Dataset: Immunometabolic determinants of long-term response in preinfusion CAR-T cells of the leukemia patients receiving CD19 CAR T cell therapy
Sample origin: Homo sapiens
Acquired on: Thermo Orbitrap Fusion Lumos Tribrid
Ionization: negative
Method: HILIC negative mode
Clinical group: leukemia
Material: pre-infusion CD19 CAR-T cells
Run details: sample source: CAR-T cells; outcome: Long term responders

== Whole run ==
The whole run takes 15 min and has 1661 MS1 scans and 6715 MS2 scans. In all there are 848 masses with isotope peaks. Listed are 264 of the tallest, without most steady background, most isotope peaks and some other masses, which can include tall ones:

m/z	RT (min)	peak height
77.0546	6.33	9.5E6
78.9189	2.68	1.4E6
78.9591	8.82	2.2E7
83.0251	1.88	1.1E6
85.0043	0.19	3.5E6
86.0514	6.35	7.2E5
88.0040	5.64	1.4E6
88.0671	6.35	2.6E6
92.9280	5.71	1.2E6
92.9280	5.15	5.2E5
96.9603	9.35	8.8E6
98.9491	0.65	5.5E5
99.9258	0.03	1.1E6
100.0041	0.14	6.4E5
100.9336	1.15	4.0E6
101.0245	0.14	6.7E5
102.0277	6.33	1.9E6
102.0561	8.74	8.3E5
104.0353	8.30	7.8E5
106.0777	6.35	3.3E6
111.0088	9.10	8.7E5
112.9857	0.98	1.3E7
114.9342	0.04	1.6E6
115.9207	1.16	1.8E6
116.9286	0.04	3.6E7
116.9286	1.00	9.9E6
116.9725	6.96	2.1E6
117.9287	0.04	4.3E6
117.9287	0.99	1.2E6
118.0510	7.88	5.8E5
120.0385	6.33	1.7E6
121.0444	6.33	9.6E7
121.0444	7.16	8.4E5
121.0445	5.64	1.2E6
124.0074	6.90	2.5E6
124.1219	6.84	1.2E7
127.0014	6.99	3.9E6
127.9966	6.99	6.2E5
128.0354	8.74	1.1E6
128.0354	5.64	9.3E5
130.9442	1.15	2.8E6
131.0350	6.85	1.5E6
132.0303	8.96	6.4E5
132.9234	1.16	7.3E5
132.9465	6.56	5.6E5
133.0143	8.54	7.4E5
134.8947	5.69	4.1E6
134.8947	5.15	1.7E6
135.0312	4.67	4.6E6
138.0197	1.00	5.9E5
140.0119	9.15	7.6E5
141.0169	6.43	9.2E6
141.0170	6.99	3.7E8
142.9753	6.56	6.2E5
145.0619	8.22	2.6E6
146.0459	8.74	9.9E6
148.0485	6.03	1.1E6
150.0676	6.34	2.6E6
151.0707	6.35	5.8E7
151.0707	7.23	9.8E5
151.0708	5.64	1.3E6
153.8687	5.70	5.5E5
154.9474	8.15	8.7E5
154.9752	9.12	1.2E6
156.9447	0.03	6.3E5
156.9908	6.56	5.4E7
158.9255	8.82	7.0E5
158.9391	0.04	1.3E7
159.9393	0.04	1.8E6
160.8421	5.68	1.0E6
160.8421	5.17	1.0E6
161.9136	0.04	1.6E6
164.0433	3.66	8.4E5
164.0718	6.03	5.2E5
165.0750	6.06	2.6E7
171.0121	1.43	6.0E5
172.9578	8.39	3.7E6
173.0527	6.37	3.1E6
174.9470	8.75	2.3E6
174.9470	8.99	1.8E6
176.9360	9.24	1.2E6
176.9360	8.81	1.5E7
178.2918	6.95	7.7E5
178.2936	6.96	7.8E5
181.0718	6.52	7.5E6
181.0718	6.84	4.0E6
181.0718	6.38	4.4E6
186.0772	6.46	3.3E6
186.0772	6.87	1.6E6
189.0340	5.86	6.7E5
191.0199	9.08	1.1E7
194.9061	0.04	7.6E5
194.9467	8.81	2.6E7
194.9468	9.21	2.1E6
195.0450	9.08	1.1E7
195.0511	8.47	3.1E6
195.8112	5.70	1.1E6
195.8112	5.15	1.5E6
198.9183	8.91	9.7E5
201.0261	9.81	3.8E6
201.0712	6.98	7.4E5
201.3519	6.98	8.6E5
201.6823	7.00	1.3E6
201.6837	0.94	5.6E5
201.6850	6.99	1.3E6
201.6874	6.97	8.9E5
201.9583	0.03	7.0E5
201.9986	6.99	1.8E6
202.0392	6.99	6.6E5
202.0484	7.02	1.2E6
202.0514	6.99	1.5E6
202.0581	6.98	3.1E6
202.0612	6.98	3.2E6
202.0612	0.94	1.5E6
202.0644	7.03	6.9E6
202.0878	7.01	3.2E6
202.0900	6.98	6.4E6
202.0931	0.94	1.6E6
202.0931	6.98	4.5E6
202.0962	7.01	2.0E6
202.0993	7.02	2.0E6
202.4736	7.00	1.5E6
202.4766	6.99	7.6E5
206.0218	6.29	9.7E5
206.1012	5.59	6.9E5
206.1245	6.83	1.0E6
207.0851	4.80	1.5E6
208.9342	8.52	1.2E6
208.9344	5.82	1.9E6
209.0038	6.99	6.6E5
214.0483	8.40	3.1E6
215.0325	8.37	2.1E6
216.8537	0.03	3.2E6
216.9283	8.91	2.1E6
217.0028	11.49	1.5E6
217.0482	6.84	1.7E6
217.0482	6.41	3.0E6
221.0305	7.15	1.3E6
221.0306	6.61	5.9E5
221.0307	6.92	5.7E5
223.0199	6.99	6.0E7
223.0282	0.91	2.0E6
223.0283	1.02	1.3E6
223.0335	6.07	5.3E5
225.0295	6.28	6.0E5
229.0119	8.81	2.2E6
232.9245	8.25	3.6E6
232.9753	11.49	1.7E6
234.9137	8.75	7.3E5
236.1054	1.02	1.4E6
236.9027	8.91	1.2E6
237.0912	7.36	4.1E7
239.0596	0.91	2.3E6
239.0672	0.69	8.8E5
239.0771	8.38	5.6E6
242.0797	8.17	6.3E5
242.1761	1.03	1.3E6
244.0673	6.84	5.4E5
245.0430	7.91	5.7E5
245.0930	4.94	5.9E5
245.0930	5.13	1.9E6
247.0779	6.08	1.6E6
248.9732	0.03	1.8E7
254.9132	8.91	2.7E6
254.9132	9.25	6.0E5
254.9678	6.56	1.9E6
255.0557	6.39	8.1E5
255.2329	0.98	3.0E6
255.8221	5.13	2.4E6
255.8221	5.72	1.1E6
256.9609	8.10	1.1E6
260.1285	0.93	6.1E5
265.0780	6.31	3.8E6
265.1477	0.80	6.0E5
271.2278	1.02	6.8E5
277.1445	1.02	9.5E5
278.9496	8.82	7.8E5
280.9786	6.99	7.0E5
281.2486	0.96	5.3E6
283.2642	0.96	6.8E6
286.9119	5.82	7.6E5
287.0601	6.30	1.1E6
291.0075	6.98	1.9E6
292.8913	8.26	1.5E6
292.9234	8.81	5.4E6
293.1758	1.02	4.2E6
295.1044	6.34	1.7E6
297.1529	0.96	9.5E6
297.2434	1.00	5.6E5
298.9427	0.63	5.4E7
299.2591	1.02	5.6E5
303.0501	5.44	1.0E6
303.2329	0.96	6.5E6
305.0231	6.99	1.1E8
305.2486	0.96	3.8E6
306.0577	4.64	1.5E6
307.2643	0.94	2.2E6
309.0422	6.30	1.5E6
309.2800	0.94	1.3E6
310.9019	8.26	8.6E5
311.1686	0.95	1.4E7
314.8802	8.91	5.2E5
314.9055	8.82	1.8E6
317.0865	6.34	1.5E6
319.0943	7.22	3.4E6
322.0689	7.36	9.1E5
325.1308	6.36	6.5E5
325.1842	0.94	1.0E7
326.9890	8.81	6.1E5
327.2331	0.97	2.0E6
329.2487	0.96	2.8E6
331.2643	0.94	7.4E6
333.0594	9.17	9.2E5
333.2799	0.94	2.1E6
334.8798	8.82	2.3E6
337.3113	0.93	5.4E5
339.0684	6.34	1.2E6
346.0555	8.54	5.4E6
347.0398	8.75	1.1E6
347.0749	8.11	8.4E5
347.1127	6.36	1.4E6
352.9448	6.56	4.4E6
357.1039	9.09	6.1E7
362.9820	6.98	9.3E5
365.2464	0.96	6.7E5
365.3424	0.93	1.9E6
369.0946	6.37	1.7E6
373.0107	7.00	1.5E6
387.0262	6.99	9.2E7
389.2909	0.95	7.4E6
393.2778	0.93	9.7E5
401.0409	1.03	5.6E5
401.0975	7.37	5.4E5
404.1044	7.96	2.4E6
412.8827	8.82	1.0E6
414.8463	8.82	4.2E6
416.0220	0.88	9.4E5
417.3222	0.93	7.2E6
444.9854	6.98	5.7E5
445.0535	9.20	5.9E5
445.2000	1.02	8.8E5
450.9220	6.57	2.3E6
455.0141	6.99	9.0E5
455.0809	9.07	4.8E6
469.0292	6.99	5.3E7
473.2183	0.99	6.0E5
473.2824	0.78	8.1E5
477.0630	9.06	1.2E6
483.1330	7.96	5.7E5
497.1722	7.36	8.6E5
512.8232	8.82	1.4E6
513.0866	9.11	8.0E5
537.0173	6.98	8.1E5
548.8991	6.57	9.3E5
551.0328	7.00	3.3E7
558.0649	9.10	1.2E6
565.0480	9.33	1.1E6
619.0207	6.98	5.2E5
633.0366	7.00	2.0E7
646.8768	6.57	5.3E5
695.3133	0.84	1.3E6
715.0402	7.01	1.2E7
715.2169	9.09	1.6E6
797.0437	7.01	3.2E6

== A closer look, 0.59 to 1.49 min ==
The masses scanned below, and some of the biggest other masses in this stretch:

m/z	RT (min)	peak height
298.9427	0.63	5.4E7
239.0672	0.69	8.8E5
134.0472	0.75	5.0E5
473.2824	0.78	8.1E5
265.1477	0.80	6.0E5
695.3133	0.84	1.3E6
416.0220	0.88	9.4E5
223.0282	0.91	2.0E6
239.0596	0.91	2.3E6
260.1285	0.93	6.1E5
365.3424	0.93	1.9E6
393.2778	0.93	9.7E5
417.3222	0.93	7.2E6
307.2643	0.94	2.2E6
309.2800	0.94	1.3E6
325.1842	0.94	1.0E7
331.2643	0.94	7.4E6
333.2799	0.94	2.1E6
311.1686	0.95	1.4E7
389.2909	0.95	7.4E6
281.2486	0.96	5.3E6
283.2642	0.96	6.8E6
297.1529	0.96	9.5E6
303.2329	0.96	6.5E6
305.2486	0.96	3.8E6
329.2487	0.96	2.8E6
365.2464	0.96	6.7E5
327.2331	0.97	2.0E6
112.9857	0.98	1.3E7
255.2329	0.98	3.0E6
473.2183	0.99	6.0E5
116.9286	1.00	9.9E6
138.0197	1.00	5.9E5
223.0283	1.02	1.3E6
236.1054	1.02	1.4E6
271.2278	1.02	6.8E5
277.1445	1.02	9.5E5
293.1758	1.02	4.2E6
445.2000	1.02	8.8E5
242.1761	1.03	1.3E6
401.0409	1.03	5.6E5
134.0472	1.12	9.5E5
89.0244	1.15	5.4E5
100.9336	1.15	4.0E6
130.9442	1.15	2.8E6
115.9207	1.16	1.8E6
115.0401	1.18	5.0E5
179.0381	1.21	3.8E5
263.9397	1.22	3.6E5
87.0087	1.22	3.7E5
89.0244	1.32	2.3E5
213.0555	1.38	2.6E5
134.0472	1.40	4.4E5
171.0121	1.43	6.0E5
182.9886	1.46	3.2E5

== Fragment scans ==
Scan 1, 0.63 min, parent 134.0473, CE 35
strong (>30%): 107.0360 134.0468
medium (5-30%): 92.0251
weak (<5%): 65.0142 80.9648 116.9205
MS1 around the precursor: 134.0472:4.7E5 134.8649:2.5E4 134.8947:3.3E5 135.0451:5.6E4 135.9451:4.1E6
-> Adenine, Nc1nc[nH]c2ncnc1-2; C5H5N5, [M-H]-. No standard was run. (p = 0.95).
Peaks:
- 65.0142 C3HN2-
- 92.0251 C4H2N3-
- 107.0360 C4H3N4-
- 134.0468 C5H4N5- (precursor)
Ranked candidates for C5H5N5 [M-H]-:
- Adenine, Nc1nc[nH]c2ncnc1-2 (0.95)
- something else (0.05)

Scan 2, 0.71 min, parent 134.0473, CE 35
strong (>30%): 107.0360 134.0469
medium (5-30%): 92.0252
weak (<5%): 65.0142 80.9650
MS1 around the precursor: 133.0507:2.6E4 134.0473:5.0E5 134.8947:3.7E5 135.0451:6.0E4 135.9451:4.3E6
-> Adenine, Nc1nc[nH]c2ncnc1-2; C5H5N5, [M-H]-. No standard was run. (p = 0.95).
Peaks:
- 65.0142 C3HN2-
- 92.0252 C4H2N3-
- 107.0360 C4H3N4-
- 134.0469 C5H4N5- (precursor)
Ranked candidates for C5H5N5 [M-H]-:
- Adenine, Nc1nc[nH]c2ncnc1-2 (0.95)
- something else (0.05)

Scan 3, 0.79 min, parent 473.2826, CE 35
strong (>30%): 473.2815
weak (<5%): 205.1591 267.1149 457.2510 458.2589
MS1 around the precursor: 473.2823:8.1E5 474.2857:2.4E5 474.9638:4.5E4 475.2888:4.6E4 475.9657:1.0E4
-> C28H42O4P-; most likely C28H43O4P as [M-H]-. No structure assigned. (p = 0.98).
Peaks:
- 205.1591 C14H21O-
- 267.1149 C14H20O3P-
- 457.2510 C27H38O4P-
- 458.2589 C27H39O4P-•
- 473.2815 C28H42O4P- (precursor)
Ranked candidates for C28H43O4P [M-H]-:
- bis(2,4-ditert-butylphenyl) hydrogen phosphate, CC(C)(C)c1ccc(OP(=O)(O)Oc2ccc(C(C)(C)C)cc2C(C)(C)C)c(C(C)(C)C)c1 (0.44)
- bis(3,5-ditert-butyl-4-hydroxyphenyl)phosphinic acid, CC(C)(C)c1cc(P(=O)(O)c2cc(C(C)(C)C)c(O)c(C(C)(C)C)c2)cc(C(C)(C)C)c1O (0.11)
- bis(3,5-ditert-butylphenyl) hydrogen phosphate, CC(C)(C)c1cc(OP(=O)(O)Oc2cc(C(C)(C)C)cc(C(C)(C)C)c2)cc(C(C)(C)C)c1 (0.04)
- something else (0.41)

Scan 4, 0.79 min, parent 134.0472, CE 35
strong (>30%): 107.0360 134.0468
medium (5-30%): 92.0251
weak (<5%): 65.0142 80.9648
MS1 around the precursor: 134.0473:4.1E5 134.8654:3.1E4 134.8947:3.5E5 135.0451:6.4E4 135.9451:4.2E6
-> Adenine, Nc1nc[nH]c2ncnc1-2; C5H5N5, [M-H]-. No standard was run. (p = 0.94).
Peaks:
- 65.0142 C3HN2-
- 92.0251 C4H2N3-
- 107.0360 C4H3N4-
- 134.0468 C5H4N5- (precursor)
Ranked candidates for C5H5N5 [M-H]-:
- Adenine, Nc1nc[nH]c2ncnc1-2 (0.94)
- something else (0.06)

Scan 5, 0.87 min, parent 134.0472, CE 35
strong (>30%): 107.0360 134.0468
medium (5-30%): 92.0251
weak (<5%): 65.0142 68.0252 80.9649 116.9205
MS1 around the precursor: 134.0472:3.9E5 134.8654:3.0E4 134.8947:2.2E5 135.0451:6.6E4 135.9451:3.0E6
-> C5H5N5, seen as [M-H]-. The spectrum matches Adenine, Nc1ncnc2[nH]cnc12 (MSI level 2). Compound class: Organoheterocyclic compounds / Imidazopyrimidines.
Peaks:
- 65.0142 C3HN2-
- 92.0251 C4H2N3-
- 107.0360 C4H3N4-
- 134.0468 C5H4N5- (precursor)

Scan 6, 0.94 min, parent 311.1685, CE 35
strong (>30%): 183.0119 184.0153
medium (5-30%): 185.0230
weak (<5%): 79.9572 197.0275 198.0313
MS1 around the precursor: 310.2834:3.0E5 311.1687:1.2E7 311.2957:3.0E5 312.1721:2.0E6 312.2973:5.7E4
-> C17H27O3S-; most likely C17H28O3S as [M-H]-. No structure assigned. (p = 0.96). Class: Benzene and substituted derivatives.
Peaks:
- 183.0119 C8H7O3S-
Ranked candidates for C17H28O3S [M-H]-:
- 4-undecan-3-ylbenzenesulfonic acid, CCCCCCCCC(CC)c1ccc(S(=O)(=O)O)cc1 (0.08)
- 4-undecylbenzenesulfonic acid, CCCCCCCCCCCc1ccc(S(=O)(=O)O)cc1 (0.06)
- C11-LAS, CCCCCCC(CCCC)c1ccc(S(=O)(=O)O)cc1 (0.04)
- 4-undecan-2-ylbenzenesulfonic acid, CCCCCCCCCC(C)c1ccc(S(=O)(=O)O)cc1 (0.04)
- 4-undecan-4-ylbenzenesulfonic acid, CCCCCCCC(CCC)c1ccc(S(=O)(=O)O)cc1 (in silico) (0.03)
- something else (0.75)

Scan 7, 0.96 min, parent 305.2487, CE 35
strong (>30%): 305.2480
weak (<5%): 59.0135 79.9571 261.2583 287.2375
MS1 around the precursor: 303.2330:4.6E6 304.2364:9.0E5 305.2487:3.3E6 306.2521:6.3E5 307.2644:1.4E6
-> C20H33O2-; most likely C20H34O2 as [M-H]-. No structure assigned. (p = 0.98). Class: Fatty Acyls.
Peaks:
- 59.0135 C2H3O2-
- 261.2583 C19H33-
- 287.2375 C20H31O-
- 305.2480 C20H33O2- (precursor)

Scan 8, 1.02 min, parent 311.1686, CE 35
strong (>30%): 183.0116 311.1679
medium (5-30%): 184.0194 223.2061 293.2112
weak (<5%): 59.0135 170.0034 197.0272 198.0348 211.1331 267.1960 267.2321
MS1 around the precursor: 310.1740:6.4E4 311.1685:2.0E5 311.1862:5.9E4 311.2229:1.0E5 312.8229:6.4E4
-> C17H27O3S-; most likely C17H28O3S as [M-H]-. No structure assigned. (p = 0.95). Class: Benzene and substituted derivatives.
Peaks:
- 59.0135 C2H3O2-
- 183.0116 C8H7O3S-
- 184.0194 C8H8O3S-•
- 197.0272 C9H9O3S-
- 223.2061 C15H27O-
- 267.1960 C16H27O3-
- 311.1679 C17H27O3S- (precursor)
Ranked candidates for C17H28O3S [M-H]-:
- 4-undecan-3-ylbenzenesulfonic acid, CCCCCCCCC(CC)c1ccc(S(=O)(=O)O)cc1 (0.13)
- 4-undecan-6-ylbenzenesulfonic acid, CCCCCC(CCCCC)c1ccc(S(=O)(=O)O)cc1 (0.11)
- C11-LAS, CCCCCCC(CCCC)c1ccc(S(=O)(=O)O)cc1 (0.07)
- 4-undecan-2-ylbenzenesulfonic acid, CCCCCCCCCC(C)c1ccc(S(=O)(=O)O)cc1 (0.07)
- something else (0.62)

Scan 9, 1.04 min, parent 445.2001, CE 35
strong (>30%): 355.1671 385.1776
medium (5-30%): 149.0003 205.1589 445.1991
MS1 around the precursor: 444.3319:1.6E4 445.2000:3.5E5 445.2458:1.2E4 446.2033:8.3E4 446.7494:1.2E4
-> The ion is best explained as C21H34O8P-.
Peaks:
- 149.0003 C4H6O4P-
- 205.1589 C14H21O-
- 355.1671 C18H28O5P-
- 385.1776 C19H30O6P-
- 445.1991 C21H34O8P- (precursor)

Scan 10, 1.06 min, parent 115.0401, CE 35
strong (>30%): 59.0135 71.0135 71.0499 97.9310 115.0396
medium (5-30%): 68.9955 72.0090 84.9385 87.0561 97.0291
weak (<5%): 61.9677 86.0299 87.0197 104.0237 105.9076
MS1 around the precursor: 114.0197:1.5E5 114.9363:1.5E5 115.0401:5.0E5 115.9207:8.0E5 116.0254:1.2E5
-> Ion formula C5H7O3-; adduct and structure open. (p = 1.00).
Peaks:
- 59.0135 C2H3O2-
- 71.0135 C3H3O2-
- 71.0499 C4H7O-
- 97.0291 C5H5O2-
- 115.0396 C5H7O3- (precursor)

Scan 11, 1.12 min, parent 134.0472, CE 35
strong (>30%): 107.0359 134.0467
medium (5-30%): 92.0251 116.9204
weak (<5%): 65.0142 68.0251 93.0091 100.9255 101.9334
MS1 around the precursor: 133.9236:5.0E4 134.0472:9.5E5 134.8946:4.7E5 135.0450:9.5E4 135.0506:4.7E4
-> [M-H]-, C5H5N5, Nc1ncnc2[nH]cnc12, Adenine [level 2]. Class: Organoheterocyclic compounds / Imidazopyrimidines.
Peaks:
- 65.0142 C3HN2-
- 92.0251 C4H2N3-
- 107.0359 C4H3N4-
- 134.0467 C5H4N5- (precursor)

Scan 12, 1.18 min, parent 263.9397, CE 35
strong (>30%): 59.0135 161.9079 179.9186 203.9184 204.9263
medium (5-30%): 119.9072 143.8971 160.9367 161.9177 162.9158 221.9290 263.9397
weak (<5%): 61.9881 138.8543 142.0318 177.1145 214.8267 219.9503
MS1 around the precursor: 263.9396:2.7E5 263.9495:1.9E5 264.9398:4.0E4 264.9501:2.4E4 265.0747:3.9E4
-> Reads as inorganic or metal-containing ion. (p = 0.80)

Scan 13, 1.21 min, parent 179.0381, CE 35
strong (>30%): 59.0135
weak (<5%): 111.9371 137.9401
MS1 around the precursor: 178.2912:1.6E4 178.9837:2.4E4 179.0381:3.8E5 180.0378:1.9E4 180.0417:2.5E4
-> Tentative composition C6H11O4S-. (p = 0.68).
Peaks:
- 59.0135 C2H3O2-

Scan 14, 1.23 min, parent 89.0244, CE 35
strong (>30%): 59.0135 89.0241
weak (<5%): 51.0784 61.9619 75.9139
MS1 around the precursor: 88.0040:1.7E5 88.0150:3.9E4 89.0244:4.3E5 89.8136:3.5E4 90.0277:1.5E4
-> C3H5O3-; most likely C3H6O3 as [M-H]-. No structure assigned. (p = 0.95).
Peaks:
- 59.0135 C2H3O2-
- 89.0241 C3H5O3- (precursor)
Ranked candidates for C3H6O3 [M-H]-:
- 3-hydroxypropionic acid, O=C(O)CCO (0.36)
- Methoxyacetic acid, COCC(=O)O (0.09)
- 3-(hydroxymethyl)oxiran-2-ol, OCC1OC1O (0.08)
- something else (0.47)

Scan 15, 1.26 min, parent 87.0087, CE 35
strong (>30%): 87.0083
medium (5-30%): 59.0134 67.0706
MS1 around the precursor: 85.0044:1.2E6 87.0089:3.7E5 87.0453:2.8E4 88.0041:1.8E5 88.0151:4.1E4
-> Ion formula C3H3O3-; adduct and structure open. Another ion of the same compound would help confirm this. (p = 0.92).
Peaks:
- 59.0134 C2H3O2-
- 87.0083 C3H3O3- (precursor)

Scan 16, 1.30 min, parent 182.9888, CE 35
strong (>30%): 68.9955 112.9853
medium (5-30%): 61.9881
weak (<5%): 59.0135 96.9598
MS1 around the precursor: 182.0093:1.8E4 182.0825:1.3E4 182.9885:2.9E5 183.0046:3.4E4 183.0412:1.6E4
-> Ion formula C3HF6O2-; adduct and structure open. (p = 0.99). Class: Organooxygen compounds.
Peaks:
- 68.9955 CF3-
- 112.9853 C2F3O2-

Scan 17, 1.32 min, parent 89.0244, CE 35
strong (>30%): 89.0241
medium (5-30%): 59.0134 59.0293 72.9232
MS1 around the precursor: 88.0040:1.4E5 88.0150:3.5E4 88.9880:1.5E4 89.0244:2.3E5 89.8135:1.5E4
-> C3H5O3-; most likely C3H6O3 as [M-H]-. No structure assigned. (p = 0.93).
Peaks:
- 59.0134 C2H3O2-
- 89.0241 C3H5O3- (precursor)
Ranked candidates for C3H6O3 [M-H]-:
- 3-hydroxypropionic acid, O=C(O)CCO (0.36)
- 3-(hydroxymethyl)oxiran-2-ol, OCC1OC1O (0.11)
- Methoxyacetic acid, COCC(=O)O (0.09)
- something else (0.44)

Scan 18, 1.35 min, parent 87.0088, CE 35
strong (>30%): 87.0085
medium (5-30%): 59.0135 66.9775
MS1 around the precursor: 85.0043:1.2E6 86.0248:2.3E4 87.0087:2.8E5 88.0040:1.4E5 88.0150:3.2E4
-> Ion formula C3H3O3-; adduct and structure open. Another ion of the same compound would help confirm this. (p = 0.93).
Peaks:
- 59.0135 C2H3O2-
- 87.0085 C3H3O3- (precursor)

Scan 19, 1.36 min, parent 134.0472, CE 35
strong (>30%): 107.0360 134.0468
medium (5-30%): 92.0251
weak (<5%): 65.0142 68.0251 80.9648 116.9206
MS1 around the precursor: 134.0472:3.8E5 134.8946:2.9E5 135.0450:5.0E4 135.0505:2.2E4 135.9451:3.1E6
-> Adenine, Nc1nc[nH]c2ncnc1-2; C5H5N5, [M-H]-. No standard was run. (p = 0.94).
Peaks:
- 65.0142 C3HN2-
- 92.0251 C4H2N3-
- 107.0360 C4H3N4-
- 134.0468 C5H4N5- (precursor)
Ranked candidates for C5H5N5 [M-H]-:
- Adenine, Nc1nc[nH]c2ncnc1-2 (0.94)
- something else (0.06)

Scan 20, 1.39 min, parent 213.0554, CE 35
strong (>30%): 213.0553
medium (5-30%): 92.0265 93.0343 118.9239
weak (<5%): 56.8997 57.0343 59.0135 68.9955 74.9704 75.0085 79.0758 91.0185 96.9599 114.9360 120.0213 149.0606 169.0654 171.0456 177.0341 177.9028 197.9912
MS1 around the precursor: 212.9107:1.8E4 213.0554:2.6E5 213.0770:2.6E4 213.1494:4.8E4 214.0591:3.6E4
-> C13H9O3-; most likely C13H10O3 as [M-H]-. No structure assigned. (p = 0.92).
Peaks:
- 59.0135 C2H3O2-
- 75.0085 C2H3O3-
- 92.0265 C6H4O-•
- 93.0343 C6H5O-
- 169.0654 C12H9O-
- 171.0456 C11H7O2-
- 213.0553 C13H9O3- (precursor)
Ranked candidates for C13H10O3 [M-H]-:
- 4,4'-Dihydroxybenzophenone, O=C(c1ccc(O)cc1)c1ccc(O)cc1 (0.08)
- Diphenyl carbonate, O=C(Oc1ccccc1)Oc1ccccc1 (0.05)
- something else (0.87)

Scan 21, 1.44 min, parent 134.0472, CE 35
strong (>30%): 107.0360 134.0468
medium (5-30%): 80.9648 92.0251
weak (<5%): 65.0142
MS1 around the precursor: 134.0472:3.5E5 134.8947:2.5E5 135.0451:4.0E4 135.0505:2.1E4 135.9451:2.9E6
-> Adenine, Nc1nc[nH]c2ncnc1-2; C5H5N5, [M-H]-. No standard was run. (p = 0.93).
Peaks:
- 65.0142 C3HN2-
- 92.0251 C4H2N3-
- 107.0360 C4H3N4-
- 134.0468 C5H4N5- (precursor)
Ranked candidates for C5H5N5 [M-H]-:
- Adenine, Nc1nc[nH]c2ncnc1-2 (0.93)
- something else (0.07)

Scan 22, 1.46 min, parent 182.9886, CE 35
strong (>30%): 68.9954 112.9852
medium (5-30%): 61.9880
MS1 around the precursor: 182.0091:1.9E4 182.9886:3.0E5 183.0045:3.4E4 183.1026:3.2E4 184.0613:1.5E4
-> Ion formula C3HF6O2-; adduct and structure open. (p = 0.99). Class: Organooxygen compounds.
Peaks:
- 68.9954 CF3-
- 112.9852 C2F3O2-

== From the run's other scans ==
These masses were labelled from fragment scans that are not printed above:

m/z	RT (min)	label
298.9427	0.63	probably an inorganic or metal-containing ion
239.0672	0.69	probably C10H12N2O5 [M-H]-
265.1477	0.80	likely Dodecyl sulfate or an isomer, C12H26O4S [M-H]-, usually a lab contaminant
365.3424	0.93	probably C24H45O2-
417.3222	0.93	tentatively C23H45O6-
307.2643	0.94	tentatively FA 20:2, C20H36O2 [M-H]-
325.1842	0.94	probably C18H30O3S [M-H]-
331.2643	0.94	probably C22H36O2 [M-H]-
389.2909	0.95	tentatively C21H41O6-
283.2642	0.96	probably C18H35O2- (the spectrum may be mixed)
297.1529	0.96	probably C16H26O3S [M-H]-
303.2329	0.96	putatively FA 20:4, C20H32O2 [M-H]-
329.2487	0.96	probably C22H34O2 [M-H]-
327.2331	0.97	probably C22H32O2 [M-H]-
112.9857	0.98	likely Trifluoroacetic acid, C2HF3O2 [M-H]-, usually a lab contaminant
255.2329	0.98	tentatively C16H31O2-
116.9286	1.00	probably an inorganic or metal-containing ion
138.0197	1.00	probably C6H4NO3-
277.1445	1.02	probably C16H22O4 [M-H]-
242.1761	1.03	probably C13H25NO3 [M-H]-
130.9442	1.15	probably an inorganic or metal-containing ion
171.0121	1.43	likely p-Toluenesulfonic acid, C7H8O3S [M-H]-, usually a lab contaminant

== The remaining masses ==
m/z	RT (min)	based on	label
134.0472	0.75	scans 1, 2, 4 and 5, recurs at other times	Adenine, C5H5N5 [M-H]- (perhaps background, or a peak's tail)
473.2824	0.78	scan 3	probably C28H43O4P [M-H]-
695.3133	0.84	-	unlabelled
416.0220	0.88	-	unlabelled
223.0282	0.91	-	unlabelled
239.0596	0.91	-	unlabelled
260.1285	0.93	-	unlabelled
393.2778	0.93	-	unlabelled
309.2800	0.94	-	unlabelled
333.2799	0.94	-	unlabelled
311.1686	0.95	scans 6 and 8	probably C17H28O3S [M-H]-
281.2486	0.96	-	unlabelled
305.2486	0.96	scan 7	probably C20H34O2 [M-H]-
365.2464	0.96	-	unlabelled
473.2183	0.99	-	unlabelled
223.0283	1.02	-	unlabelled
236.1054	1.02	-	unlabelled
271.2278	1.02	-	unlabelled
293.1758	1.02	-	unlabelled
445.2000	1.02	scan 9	C21H34O8P-
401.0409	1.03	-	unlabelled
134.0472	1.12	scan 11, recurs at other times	putatively Adenine, C5H5N5 [M-H]- (perhaps background, or a peak's tail)
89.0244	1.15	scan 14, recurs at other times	probably C3H6O3 [M-H]- (perhaps background, or a peak's tail)
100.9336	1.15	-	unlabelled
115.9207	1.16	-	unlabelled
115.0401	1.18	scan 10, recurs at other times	C5H7O3- (perhaps background, or a peak's tail)
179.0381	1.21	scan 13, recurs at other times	tentatively C6H11O4S- (perhaps background, or a peak's tail)
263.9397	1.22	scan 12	probably an inorganic or metal-containing ion
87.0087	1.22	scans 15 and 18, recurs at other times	probably C3H3O3- (perhaps background, or a peak's tail)
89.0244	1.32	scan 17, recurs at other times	probably C3H6O3 [M-H]- (perhaps background, or a peak's tail)
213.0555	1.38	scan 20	probably C13H10O3 [M-H]-
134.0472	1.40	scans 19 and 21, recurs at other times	Adenine, C5H5N5 [M-H]- (perhaps background, or a peak's tail)
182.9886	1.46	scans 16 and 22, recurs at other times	C3HF6O2- (perhaps background, or a peak's tail)